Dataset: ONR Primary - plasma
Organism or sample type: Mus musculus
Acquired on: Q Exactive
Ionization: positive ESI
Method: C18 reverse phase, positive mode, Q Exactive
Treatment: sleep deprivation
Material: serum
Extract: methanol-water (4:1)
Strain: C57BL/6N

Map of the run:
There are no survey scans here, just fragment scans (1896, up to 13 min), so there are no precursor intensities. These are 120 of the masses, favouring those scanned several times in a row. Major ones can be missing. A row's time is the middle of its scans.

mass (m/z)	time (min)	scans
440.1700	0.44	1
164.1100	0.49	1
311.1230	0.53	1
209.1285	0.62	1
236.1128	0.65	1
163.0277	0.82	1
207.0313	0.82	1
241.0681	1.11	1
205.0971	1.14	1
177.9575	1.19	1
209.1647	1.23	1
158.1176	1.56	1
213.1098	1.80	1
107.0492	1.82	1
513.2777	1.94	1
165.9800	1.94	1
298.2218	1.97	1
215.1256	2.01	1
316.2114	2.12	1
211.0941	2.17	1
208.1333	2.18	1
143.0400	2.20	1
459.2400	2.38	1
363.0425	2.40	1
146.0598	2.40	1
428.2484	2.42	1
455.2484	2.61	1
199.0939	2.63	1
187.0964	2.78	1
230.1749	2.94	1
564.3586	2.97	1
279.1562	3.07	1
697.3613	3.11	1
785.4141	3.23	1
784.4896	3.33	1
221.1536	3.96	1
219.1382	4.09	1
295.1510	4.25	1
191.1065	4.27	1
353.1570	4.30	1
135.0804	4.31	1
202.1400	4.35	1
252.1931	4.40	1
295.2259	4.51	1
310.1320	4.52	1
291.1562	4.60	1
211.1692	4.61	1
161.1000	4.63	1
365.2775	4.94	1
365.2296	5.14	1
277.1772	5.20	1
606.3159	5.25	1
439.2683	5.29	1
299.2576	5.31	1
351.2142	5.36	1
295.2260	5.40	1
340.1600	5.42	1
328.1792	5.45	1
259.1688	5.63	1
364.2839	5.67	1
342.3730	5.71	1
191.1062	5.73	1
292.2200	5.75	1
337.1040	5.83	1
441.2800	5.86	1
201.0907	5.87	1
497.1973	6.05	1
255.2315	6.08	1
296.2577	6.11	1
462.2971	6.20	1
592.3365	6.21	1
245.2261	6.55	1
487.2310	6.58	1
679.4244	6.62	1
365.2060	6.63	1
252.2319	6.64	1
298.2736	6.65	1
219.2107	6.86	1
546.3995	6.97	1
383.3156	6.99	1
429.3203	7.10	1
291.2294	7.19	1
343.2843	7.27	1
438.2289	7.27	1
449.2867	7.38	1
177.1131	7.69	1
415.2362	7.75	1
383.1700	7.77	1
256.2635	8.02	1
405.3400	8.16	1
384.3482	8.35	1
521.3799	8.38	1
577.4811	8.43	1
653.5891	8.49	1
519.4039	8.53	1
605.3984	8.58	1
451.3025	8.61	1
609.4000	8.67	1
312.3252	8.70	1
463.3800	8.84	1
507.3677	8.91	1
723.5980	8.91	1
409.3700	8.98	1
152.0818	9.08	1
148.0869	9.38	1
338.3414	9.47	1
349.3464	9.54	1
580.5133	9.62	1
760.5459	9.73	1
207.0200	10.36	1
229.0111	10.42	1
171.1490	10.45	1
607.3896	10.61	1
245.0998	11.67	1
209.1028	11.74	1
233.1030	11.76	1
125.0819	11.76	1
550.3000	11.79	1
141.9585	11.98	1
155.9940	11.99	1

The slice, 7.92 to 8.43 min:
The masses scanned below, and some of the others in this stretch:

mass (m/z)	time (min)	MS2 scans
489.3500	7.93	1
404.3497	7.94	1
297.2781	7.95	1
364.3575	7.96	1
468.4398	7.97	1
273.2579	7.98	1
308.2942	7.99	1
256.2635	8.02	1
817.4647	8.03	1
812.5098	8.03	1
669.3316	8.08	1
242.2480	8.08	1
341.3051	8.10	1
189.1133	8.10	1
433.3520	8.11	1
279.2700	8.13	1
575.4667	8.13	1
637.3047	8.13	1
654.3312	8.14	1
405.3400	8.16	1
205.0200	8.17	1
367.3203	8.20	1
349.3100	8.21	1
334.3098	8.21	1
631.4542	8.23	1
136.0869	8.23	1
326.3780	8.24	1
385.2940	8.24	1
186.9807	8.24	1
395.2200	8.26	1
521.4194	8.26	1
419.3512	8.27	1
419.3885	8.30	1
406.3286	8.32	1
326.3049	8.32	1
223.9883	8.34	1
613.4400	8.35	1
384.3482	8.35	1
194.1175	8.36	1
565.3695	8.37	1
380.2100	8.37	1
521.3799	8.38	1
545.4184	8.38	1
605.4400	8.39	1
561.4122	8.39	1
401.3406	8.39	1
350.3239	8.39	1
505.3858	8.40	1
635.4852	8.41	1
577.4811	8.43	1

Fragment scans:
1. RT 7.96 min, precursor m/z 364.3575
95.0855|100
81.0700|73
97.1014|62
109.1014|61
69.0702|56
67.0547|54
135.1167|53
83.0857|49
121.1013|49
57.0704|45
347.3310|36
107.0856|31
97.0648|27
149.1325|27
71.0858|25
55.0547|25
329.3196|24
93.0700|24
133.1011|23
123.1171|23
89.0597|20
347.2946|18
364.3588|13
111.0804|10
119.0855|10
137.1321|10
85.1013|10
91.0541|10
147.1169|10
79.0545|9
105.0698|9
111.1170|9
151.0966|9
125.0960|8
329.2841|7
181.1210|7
The ion is C24H46NO+. Estimated probability 1.00.
Fragment ions: m/z 364.3588 C24H46NO+ (precursor); m/z 347.3310 C24H43O+ loss of NH3; m/z 329.3196 C24H41+ loss of H2O + NH3; m/z 149.1325 C11H17+; m/z 147.1169 C11H15+; m/z 137.1321 C10H17+; m/z 135.1167 C10H15+; m/z 133.1011 C10H13+; m/z 125.0960 C8H13O+; m/z 123.1171 C9H15+; m/z 121.1013 C9H13+; m/z 119.0855 C9H11+; m/z 111.1170 C8H15+; m/z 111.0804 C7H11O+; m/z 109.1014 C8H13+; m/z 107.0856 C8H11+; m/z 105.0698 C8H9+; m/z 97.1014 C7H13+; m/z 97.0648 C6H9O+; m/z 95.0855 C7H11+; m/z 93.0700 C7H9+; m/z 91.0541 C7H7+; m/z 85.1013 C6H13+; m/z 83.0857 C6H11+; m/z 81.0700 C6H9+; m/z 79.0545 C6H7+; m/z 71.0858 C5H11+; m/z 69.0702 C5H9+; m/z 67.0547 C5H7+; m/z 57.0704 C4H9+; m/z 55.0547 C4H7+

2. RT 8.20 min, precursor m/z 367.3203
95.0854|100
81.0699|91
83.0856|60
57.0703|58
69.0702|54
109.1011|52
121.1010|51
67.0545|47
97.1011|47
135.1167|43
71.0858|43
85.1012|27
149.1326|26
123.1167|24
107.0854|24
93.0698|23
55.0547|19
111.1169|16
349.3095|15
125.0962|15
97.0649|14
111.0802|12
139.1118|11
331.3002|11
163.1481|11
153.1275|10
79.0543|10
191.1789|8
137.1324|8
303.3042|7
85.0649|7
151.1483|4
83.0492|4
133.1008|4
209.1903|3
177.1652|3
[M+H-H2O]+ of MG 20:1, C23H44O4. Estimated probability 0.92.
Fragment ions: m/z 349.3095 C23H41O2+ loss of H2O; m/z 331.3002 C23H39O+ loss of 2 H2O; m/z 303.3042 C22H39+ loss of CH2O2 + H2O; m/z 191.1789 C14H23+; m/z 163.1481 C12H19+; m/z 153.1275 C10H17O+; m/z 151.1483 C11H19+; m/z 149.1326 C11H17+; m/z 139.1118 C9H15O+; m/z 137.1324 C10H17+; m/z 135.1167 C10H15+; m/z 125.0962 C8H13O+; m/z 123.1167 C9H15+; m/z 121.1010 C9H13+; m/z 111.1169 C8H15+; m/z 111.0802 C7H11O+; m/z 109.1011 C8H13+; m/z 107.0854 C8H11+; m/z 97.1011 C7H13+; m/z 97.0649 C6H9O+; m/z 95.0854 C7H11+; m/z 93.0698 C7H9+; m/z 85.1012 C6H13+; m/z 85.0649 C5H9O+; m/z 83.0856 C6H11+; m/z 81.0699 C6H9+; m/z 79.0543 C6H7+; m/z 71.0858 C5H11+; m/z 69.0702 C5H9+; m/z 67.0545 C5H7+; m/z 57.0703 C4H9+; m/z 55.0547 C4H7+

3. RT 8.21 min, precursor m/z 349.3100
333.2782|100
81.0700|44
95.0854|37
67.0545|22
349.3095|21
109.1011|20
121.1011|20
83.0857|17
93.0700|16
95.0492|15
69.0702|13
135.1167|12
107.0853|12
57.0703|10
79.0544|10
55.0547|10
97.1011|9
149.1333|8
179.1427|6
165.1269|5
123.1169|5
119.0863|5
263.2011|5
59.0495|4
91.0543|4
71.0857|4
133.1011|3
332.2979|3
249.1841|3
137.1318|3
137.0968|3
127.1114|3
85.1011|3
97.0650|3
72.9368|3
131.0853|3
Appears at about the same time as scan 2, and together they fit one molecule, C23H44O4, as [M+H-H2O]+ there and [M+H-2H2O]+ here. The ion is then C23H41O2+.
Fragment ions: m/z 349.3095 C23H41O2+ (precursor); m/z 333.2782 C22H37O2+ loss of CH4; m/z 263.2011 C17H27O2+ loss of C6H14; m/z 179.1427 C12H19O+; m/z 165.1269 C11H17O+; m/z 149.1333 C11H17+; m/z 135.1167 C10H15+; m/z 123.1169 C9H15+; m/z 121.1011 C9H13+; m/z 119.0863 C9H11+; m/z 109.1011 C8H13+; m/z 107.0853 C8H11+; m/z 97.1011 C7H13+; m/z 95.0854 C7H11+; m/z 95.0492 C6H7O+; m/z 93.0700 C7H9+; m/z 83.0857 C6H11+; m/z 81.0700 C6H9+; m/z 79.0544 C6H7+; m/z 69.0702 C5H9+; m/z 67.0545 C5H7+; m/z 59.0495 C3H7O+; m/z 57.0703 C4H9+; m/z 55.0547 C4H7+

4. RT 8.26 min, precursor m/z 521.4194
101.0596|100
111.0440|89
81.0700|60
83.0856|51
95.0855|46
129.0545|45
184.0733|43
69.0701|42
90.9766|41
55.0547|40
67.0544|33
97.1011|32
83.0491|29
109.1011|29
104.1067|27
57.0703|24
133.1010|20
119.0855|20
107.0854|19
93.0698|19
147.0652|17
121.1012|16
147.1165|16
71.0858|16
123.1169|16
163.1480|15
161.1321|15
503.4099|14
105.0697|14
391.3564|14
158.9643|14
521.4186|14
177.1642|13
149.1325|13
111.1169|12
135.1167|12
Best formula C32H56O5 as [M+H]+; not identified further.
Fragment ions: m/z 521.4186 C32H57O5+ (precursor); m/z 503.4099 C32H55O4+ loss of H2O; m/z 391.3564 C26H47O2+; m/z 177.1642 C13H21+; m/z 163.1480 C12H19+; m/z 161.1321 C12H17+; m/z 149.1325 C11H17+; m/z 147.1165 C11H15+; m/z 147.0652 C6H11O4+; m/z 135.1167 C10H15+; m/z 133.1010 C10H13+; m/z 129.0545 C6H9O3+; m/z 123.1169 C9H15+; m/z 121.1012 C9H13+; m/z 119.0855 C9H11+; m/z 111.1169 C8H15+; m/z 111.0440 C6H7O2+; m/z 109.1011 C8H13+; m/z 107.0854 C8H11+; m/z 105.0697 C8H9+; m/z 101.0596 C5H9O2+; m/z 97.1011 C7H13+; m/z 95.0855 C7H11+; m/z 93.0698 C7H9+; m/z 83.0856 C6H11+; m/z 83.0491 C5H7O+; m/z 81.0700 C6H9+; m/z 71.0858 C5H11+; m/z 69.0701 C5H9+; m/z 67.0544 C5H7+; m/z 57.0703 C4H9+; m/z 55.0547 C4H7+

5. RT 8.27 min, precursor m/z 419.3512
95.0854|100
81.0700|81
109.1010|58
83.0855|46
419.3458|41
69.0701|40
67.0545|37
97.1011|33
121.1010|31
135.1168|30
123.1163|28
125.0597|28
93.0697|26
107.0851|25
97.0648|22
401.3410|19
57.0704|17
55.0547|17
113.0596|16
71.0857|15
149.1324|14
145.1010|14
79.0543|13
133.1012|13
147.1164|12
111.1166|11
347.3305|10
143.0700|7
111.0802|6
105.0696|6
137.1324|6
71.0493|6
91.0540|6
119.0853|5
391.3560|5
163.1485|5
The ion is C27H47O3+. Estimated probability 0.99.
Fragment ions: m/z 401.3410 C27H45O2+ loss of H2O; m/z 391.3560 C26H47O2+ loss of CO; m/z 347.3305 C24H43O+ loss of C3H4O2; m/z 163.1485 C12H19+; m/z 149.1324 C11H17+; m/z 147.1164 C11H15+; m/z 145.1010 C11H13+; m/z 143.0700 C7H11O3+; m/z 137.1324 C10H17+; m/z 135.1168 C10H15+; m/z 133.1012 C10H13+; m/z 125.0597 C7H9O2+; m/z 123.1163 C9H15+; m/z 121.1010 C9H13+; m/z 119.0853 C9H11+; m/z 113.0596 C6H9O2+; m/z 111.1166 C8H15+; m/z 111.0802 C7H11O+; m/z 109.1010 C8H13+; m/z 107.0851 C8H11+; m/z 105.0696 C8H9+; m/z 97.1011 C7H13+; m/z 97.0648 C6H9O+; m/z 95.0854 C7H11+; m/z 93.0697 C7H9+; m/z 91.0540 C7H7+; m/z 83.0855 C6H11+; m/z 81.0700 C6H9+; m/z 79.0543 C6H7+; m/z 71.0857 C5H11+; m/z 71.0493 C4H7O+; m/z 69.0701 C5H9+; m/z 67.0545 C5H7+; m/z 57.0704 C4H9+; m/z 55.0547 C4H7+

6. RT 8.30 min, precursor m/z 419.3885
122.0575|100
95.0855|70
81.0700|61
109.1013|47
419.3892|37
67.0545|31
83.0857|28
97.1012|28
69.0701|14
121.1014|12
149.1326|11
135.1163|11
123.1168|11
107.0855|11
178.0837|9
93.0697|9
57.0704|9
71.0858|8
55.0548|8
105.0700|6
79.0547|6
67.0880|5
Low-mass fragments fit 149.1326 C11H17+, 135.1163 C10H15+, 123.1168 C9H15+, 121.1014 C9H13+, 109.1013 C8H13+, 107.0855 C8H11+, 105.0700 C8H9+, 97.1012 C7H13+, 95.0855 C7H11+, 93.0697 C7H9+, 83.0857 C6H11+, 81.0700 C6H9+, 79.0547 C6H7+, 71.0858 C5H11+, 69.0701 C5H9+, 67.0545 C5H7+, 57.0704 C4H9+, 55.0548 C4H7+. No formula scored well. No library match.

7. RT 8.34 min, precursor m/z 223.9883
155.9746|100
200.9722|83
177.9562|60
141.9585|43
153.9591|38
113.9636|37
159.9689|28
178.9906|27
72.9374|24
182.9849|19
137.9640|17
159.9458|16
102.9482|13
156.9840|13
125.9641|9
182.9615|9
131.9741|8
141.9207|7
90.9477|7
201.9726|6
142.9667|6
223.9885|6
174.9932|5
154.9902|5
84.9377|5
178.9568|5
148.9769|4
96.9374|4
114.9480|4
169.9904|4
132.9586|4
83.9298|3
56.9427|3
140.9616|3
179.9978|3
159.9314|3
Likely inorganic or metal-containing ion. Estimated probability 0.80.

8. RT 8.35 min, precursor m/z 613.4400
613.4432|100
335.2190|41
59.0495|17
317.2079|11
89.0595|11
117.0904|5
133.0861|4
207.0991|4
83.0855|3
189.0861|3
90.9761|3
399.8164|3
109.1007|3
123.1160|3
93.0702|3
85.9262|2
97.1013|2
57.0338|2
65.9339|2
Low-mass fragments fit 133.0861 C6H13O3+, 109.1007 C8H13+, 97.1013 C7H13+, 93.0702 C7H9+, 89.0595 C4H9O2+, 83.0855 C6H11+, 59.0495 C3H7O+, 57.0338 C3H5O+. Possible markers: 89.0595 (polyethylene glycol unit). No formula scored well. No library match.

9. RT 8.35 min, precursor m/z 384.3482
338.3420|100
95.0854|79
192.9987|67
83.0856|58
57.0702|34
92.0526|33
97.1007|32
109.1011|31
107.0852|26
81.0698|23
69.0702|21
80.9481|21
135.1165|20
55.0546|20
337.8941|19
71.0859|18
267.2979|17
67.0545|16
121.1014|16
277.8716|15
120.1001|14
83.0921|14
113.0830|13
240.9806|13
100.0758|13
Tentative composition C23H46NO3+. Estimated probability 0.80.
Fragment ions: m/z 338.3420 C22H44NO+ loss of CH2O2; m/z 135.1165 C10H15+; m/z 121.1014 C9H13+; m/z 109.1011 C8H13+; m/z 107.0852 C8H11+; m/z 100.0758 C5H10NO+; m/z 97.1007 C7H13+; m/z 95.0854 C7H11+; m/z 83.0856 C6H11+; m/z 81.0698 C6H9+; m/z 71.0859 C5H11+; m/z 69.0702 C5H9+; m/z 67.0545 C5H7+; m/z 57.0702 C4H9+; m/z 55.0546 C4H7+

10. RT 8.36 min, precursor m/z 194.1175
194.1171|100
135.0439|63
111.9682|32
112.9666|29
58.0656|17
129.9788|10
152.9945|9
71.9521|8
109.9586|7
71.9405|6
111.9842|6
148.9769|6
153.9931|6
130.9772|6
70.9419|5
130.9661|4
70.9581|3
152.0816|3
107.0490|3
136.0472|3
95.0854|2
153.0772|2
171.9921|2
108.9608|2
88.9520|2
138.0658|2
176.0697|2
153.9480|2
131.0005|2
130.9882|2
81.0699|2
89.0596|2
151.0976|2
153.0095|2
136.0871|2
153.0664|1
[M]+ of C11H16NO2; best candidate, uncertain: (4-carboxyphenyl)methyl-trimethylazanium, C[N+](C)(C)Cc1ccc(C(=O)O)cc1.

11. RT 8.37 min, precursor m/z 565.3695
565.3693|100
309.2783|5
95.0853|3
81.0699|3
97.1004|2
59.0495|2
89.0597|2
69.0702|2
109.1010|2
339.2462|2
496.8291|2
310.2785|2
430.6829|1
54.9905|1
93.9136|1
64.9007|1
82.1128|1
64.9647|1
C30H54NaO8+; most likely C30H54O8 as [M+Na]+. No structure assigned. This ion alone may not settle the call. Estimated probability 0.88.
Fragment ions: m/z 565.3693 C30H54NaO8+ (precursor); m/z 309.2783 C20H37O2+; m/z 109.1010 C8H13+; m/z 97.1004 C7H13+; m/z 95.0853 C7H11+; m/z 81.0699 C6H9+; m/z 69.0702 C5H9+; m/z 59.0495 C3H7O+

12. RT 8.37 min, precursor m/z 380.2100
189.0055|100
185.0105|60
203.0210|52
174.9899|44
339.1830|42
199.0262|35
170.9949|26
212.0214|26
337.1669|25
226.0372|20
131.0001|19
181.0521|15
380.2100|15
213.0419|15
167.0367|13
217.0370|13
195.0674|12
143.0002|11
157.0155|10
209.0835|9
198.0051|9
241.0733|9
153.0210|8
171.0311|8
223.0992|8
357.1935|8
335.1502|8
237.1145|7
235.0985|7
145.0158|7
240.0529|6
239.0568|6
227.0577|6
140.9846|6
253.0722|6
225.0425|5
Likely metal adduct ion. Estimated probability 0.87.

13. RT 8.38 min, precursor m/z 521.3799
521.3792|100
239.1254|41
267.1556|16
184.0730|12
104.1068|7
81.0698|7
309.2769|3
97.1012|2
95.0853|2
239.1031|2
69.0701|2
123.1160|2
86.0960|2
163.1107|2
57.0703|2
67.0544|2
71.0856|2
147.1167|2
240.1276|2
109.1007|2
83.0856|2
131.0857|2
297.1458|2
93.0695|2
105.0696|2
Low-mass fragments fit 104.1068 C5H14NO+, 97.1012 C7H13+, 95.0853 C7H11+, 86.0960 C5H12N+, 81.0698 C6H9+, 71.0856 C5H11+, 69.0701 C5H9+, 67.0544 C5H7+, 57.0703 C4H9+. Possible markers: 104.1068 (choline). No formula scored well. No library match.

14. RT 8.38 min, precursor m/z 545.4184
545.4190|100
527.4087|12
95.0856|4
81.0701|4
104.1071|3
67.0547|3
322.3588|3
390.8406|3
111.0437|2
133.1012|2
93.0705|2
Tentative composition C34H57O5+. This scan alone may not settle the call. Estimated probability 0.84.
Fragment ions: m/z 545.4190 C34H57O5+ (precursor); m/z 527.4087 C34H55O4+ loss of H2O; m/z 133.1012 C10H13+; m/z 111.0437 C6H7O2+; m/z 95.0856 C7H11+; m/z 93.0705 C7H9+; m/z 81.0701 C6H9+; m/z 67.0547 C5H7+

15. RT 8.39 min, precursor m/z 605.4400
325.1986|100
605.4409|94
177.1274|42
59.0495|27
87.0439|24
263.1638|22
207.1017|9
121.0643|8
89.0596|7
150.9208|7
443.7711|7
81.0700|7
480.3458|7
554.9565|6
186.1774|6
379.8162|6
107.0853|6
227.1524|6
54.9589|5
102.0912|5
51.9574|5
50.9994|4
Low-mass fragments fit 107.0853 C8H11+, 102.0912 C5H12NO+, 89.0596 C4H9O2+, 87.0439 C4H7O2+, 81.0700 C6H9+, 59.0495 C3H7O+. No formula scored well. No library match.

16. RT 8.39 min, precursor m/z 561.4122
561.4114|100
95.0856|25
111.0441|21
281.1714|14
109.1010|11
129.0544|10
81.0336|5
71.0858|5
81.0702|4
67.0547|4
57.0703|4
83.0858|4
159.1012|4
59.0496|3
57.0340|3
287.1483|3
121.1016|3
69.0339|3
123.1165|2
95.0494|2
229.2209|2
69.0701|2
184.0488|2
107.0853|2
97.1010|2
C32H58NaO6+; most likely C32H58O6 as [M+Na]+. No structure assigned. This scan alone may not settle the call. Estimated probability 0.75.
Fragment ions: m/z 561.4114 C32H58NaO6+ (precursor); m/z 287.1483 C14H23O6+; m/z 281.1714 C14H26NaO4+; m/z 159.1012 C8H15O3+; m/z 129.0544 C6H9O3+; m/z 123.1165 C9H15+; m/z 121.1016 C9H13+; m/z 111.0441 C6H7O2+; m/z 109.1010 C8H13+; m/z 107.0853 C8H11+; m/z 97.1010 C7H13+; m/z 95.0856 C7H11+; m/z 95.0494 C6H7O+; m/z 83.0858 C6H11+; m/z 81.0702 C6H9+; m/z 81.0336 C5H5O+; m/z 71.0858 C5H11+; m/z 69.0701 C5H9+; m/z 69.0339 C4H5O+; m/z 67.0547 C5H7+; m/z 59.0496 C3H7O+; m/z 57.0703 C4H9+; m/z 57.0340 C3H5O+

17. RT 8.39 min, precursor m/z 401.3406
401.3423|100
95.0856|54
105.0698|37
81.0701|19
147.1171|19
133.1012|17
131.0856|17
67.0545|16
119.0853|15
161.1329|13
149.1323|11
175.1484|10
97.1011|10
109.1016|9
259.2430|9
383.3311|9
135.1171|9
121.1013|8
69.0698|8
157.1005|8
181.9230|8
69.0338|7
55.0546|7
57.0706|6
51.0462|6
[M+H]+ of C27H44O2; best candidate, uncertain: alfacalcidol, C=C1C(=CC=C2CCCC3(C)C2CCC3C(C)CCCC(C)C)CC(O)CC1O. Estimated probability 0.67. Class: Steroids and steroid derivatives.
Fragment ions: m/z 401.3423 C27H45O2+ (precursor); m/z 383.3311 C27H43O+ loss of H2O; m/z 259.2430 C19H31+; m/z 175.1484 C13H19+; m/z 161.1329 C12H17+; m/z 157.1005 C12H13+; m/z 149.1323 C11H17+; m/z 147.1171 C11H15+; m/z 135.1171 C10H15+; m/z 133.1012 C10H13+; m/z 131.0856 C10H11+; m/z 121.1013 C9H13+; m/z 119.0853 C9H11+; m/z 109.1016 C8H13+; m/z 105.0698 C8H9+; m/z 97.1011 C7H13+; m/z 95.0856 C7H11+; m/z 81.0701 C6H9+; m/z 69.0698 C5H9+; m/z 69.0338 C4H5O+; m/z 67.0545 C5H7+; m/z 57.0706 C4H9+; m/z 55.0546 C4H7+
Ranked candidates for C27H44O2 [M+H]+: alfacalcidol, C=C1C(=CC=C2CCCC3(C)C2CCC3C(C)CCCC(C)C)CC(O)CC1O, p=0.67; other, p=0.33

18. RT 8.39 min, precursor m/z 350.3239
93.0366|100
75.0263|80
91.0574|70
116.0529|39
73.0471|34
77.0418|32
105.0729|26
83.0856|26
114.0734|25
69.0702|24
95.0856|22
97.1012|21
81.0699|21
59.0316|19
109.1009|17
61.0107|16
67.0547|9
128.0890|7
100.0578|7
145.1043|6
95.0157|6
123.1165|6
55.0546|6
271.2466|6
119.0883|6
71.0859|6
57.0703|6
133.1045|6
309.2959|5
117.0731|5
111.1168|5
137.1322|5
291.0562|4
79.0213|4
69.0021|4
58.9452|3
Low-mass fragments fit 123.1165 C9H15+, 109.1009 C8H13+, 97.1012 C7H13+, 95.0856 C7H11+, 83.0856 C6H11+, 81.0699 C6H9+, 71.0859 C5H11+, 69.0702 C5H9+, 67.0547 C5H7+, 57.0703 C4H9+, 55.0546 C4H7+. No formula scored well. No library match.

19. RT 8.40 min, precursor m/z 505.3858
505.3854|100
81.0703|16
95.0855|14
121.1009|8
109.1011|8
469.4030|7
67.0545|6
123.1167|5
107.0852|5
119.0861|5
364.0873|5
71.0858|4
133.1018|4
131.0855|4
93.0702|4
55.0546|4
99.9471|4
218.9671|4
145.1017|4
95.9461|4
Low-mass fragments fit 145.1017 C11H13+, 133.1018 C10H13+, 131.0855 C10H11+, 123.1167 C9H15+, 121.1009 C9H13+, 119.0861 C9H11+, 109.1011 C8H13+, 107.0852 C8H11+, 95.0855 C7H11+, 93.0702 C7H9+, 81.0703 C6H9+, 71.0858 C5H11+, 67.0545 C5H7+, 55.0546 C4H7+. No formula scored well. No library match.

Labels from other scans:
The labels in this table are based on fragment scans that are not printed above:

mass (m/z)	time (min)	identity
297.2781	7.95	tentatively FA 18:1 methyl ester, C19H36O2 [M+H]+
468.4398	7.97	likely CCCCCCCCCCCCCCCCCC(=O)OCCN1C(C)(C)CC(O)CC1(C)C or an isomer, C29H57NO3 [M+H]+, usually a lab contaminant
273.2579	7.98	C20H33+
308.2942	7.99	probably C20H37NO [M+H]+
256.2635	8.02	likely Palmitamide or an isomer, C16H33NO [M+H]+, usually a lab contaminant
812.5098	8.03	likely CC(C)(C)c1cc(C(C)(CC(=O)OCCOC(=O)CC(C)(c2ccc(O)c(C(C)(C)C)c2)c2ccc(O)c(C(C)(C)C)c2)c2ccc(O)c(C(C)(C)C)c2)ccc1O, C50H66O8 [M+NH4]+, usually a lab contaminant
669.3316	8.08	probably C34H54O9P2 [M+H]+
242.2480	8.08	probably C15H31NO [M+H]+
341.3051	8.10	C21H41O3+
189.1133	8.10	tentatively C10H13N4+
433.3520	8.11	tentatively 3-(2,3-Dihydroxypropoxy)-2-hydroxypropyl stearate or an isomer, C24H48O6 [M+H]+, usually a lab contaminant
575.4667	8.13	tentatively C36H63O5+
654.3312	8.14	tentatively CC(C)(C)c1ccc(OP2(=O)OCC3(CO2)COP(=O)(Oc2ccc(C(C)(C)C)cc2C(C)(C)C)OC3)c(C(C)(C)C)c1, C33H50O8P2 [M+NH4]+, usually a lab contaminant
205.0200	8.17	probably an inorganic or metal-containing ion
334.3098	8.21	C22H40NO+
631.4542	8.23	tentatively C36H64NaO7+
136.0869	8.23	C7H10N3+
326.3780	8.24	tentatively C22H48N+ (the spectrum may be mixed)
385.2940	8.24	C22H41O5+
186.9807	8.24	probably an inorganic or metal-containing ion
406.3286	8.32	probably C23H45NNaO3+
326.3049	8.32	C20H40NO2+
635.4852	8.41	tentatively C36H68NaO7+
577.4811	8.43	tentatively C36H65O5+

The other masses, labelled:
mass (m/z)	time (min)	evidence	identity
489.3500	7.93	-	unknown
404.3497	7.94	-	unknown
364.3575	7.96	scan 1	C24H46NO+
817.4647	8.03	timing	probably [M+Na]+ of the molecule that gives 812.5098 (C50H66O8), usually a lab contaminant
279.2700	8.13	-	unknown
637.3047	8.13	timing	probably [M+H]+ of the molecule that gives 654.3312 (C33H50O8P2), usually a lab contaminant
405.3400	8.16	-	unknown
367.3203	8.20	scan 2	MG 20:1, C23H44O4 [M+H-H2O]+
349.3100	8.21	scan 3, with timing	probably [M+H-2H2O]+ of the molecule that gives 367.3203 (MG 20:1)
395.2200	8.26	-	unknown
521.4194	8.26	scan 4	probably C32H56O5 [M+H]+
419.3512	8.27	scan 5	C27H47O3+
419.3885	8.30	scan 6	unknown
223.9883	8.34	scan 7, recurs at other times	probably an inorganic or metal-containing ion (perhaps background, or a peak's tail)
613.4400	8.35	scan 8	unknown
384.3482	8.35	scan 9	tentatively C23H46NO3+
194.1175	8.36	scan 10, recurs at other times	tentatively (4-carboxyphenyl)methyl-trimethylazanium, C11H16NO2 [M]+, usually a lab contaminant (perhaps background, or a peak's tail)
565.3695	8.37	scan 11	probably C30H54O8 [M+Na]+
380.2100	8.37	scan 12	probably a metal adduct ion
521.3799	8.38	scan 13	unknown
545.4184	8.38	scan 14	tentatively C34H57O5+
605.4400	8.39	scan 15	unknown
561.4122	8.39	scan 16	probably C32H58O6 [M+Na]+
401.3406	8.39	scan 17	tentatively alfacalcidol, C27H44O2 [M+H]+
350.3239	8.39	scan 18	unknown
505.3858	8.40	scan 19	unknown

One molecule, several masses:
- At 8.03 min, 2 masses probably come from one molecule, likely CC(C)(C)c1cc(C(C)(CC(=O)OCCOC(=O)CC(C)(c2ccc(O)c(C(C)(C)C)c2)c2ccc(O)c(C(C)(C)C)c2)c2ccc(O)c(C(C)(C)C)c2)ccc1O (C50H66O8), usually a lab contaminant: 812.5098 [M+NH4]+ and 817.4647 [M+Na]+.
- At 8.14 min, 2 masses probably come from one molecule, tentatively CC(C)(C)c1ccc(OP2(=O)OCC3(CO2)COP(=O)(Oc2ccc(C(C)(C)C)cc2C(C)(C)C)OC3)c(C(C)(C)C)c1 (C33H50O8P2), usually a lab contaminant: 654.3312 [M+NH4]+ and 637.3047 [M+H]+.
- At 8.20 min, 2 masses probably come from one molecule, MG 20:1 (C23H44O4): 367.3203 [M+H-H2O]+ and 349.3100 [M+H-2H2O]+.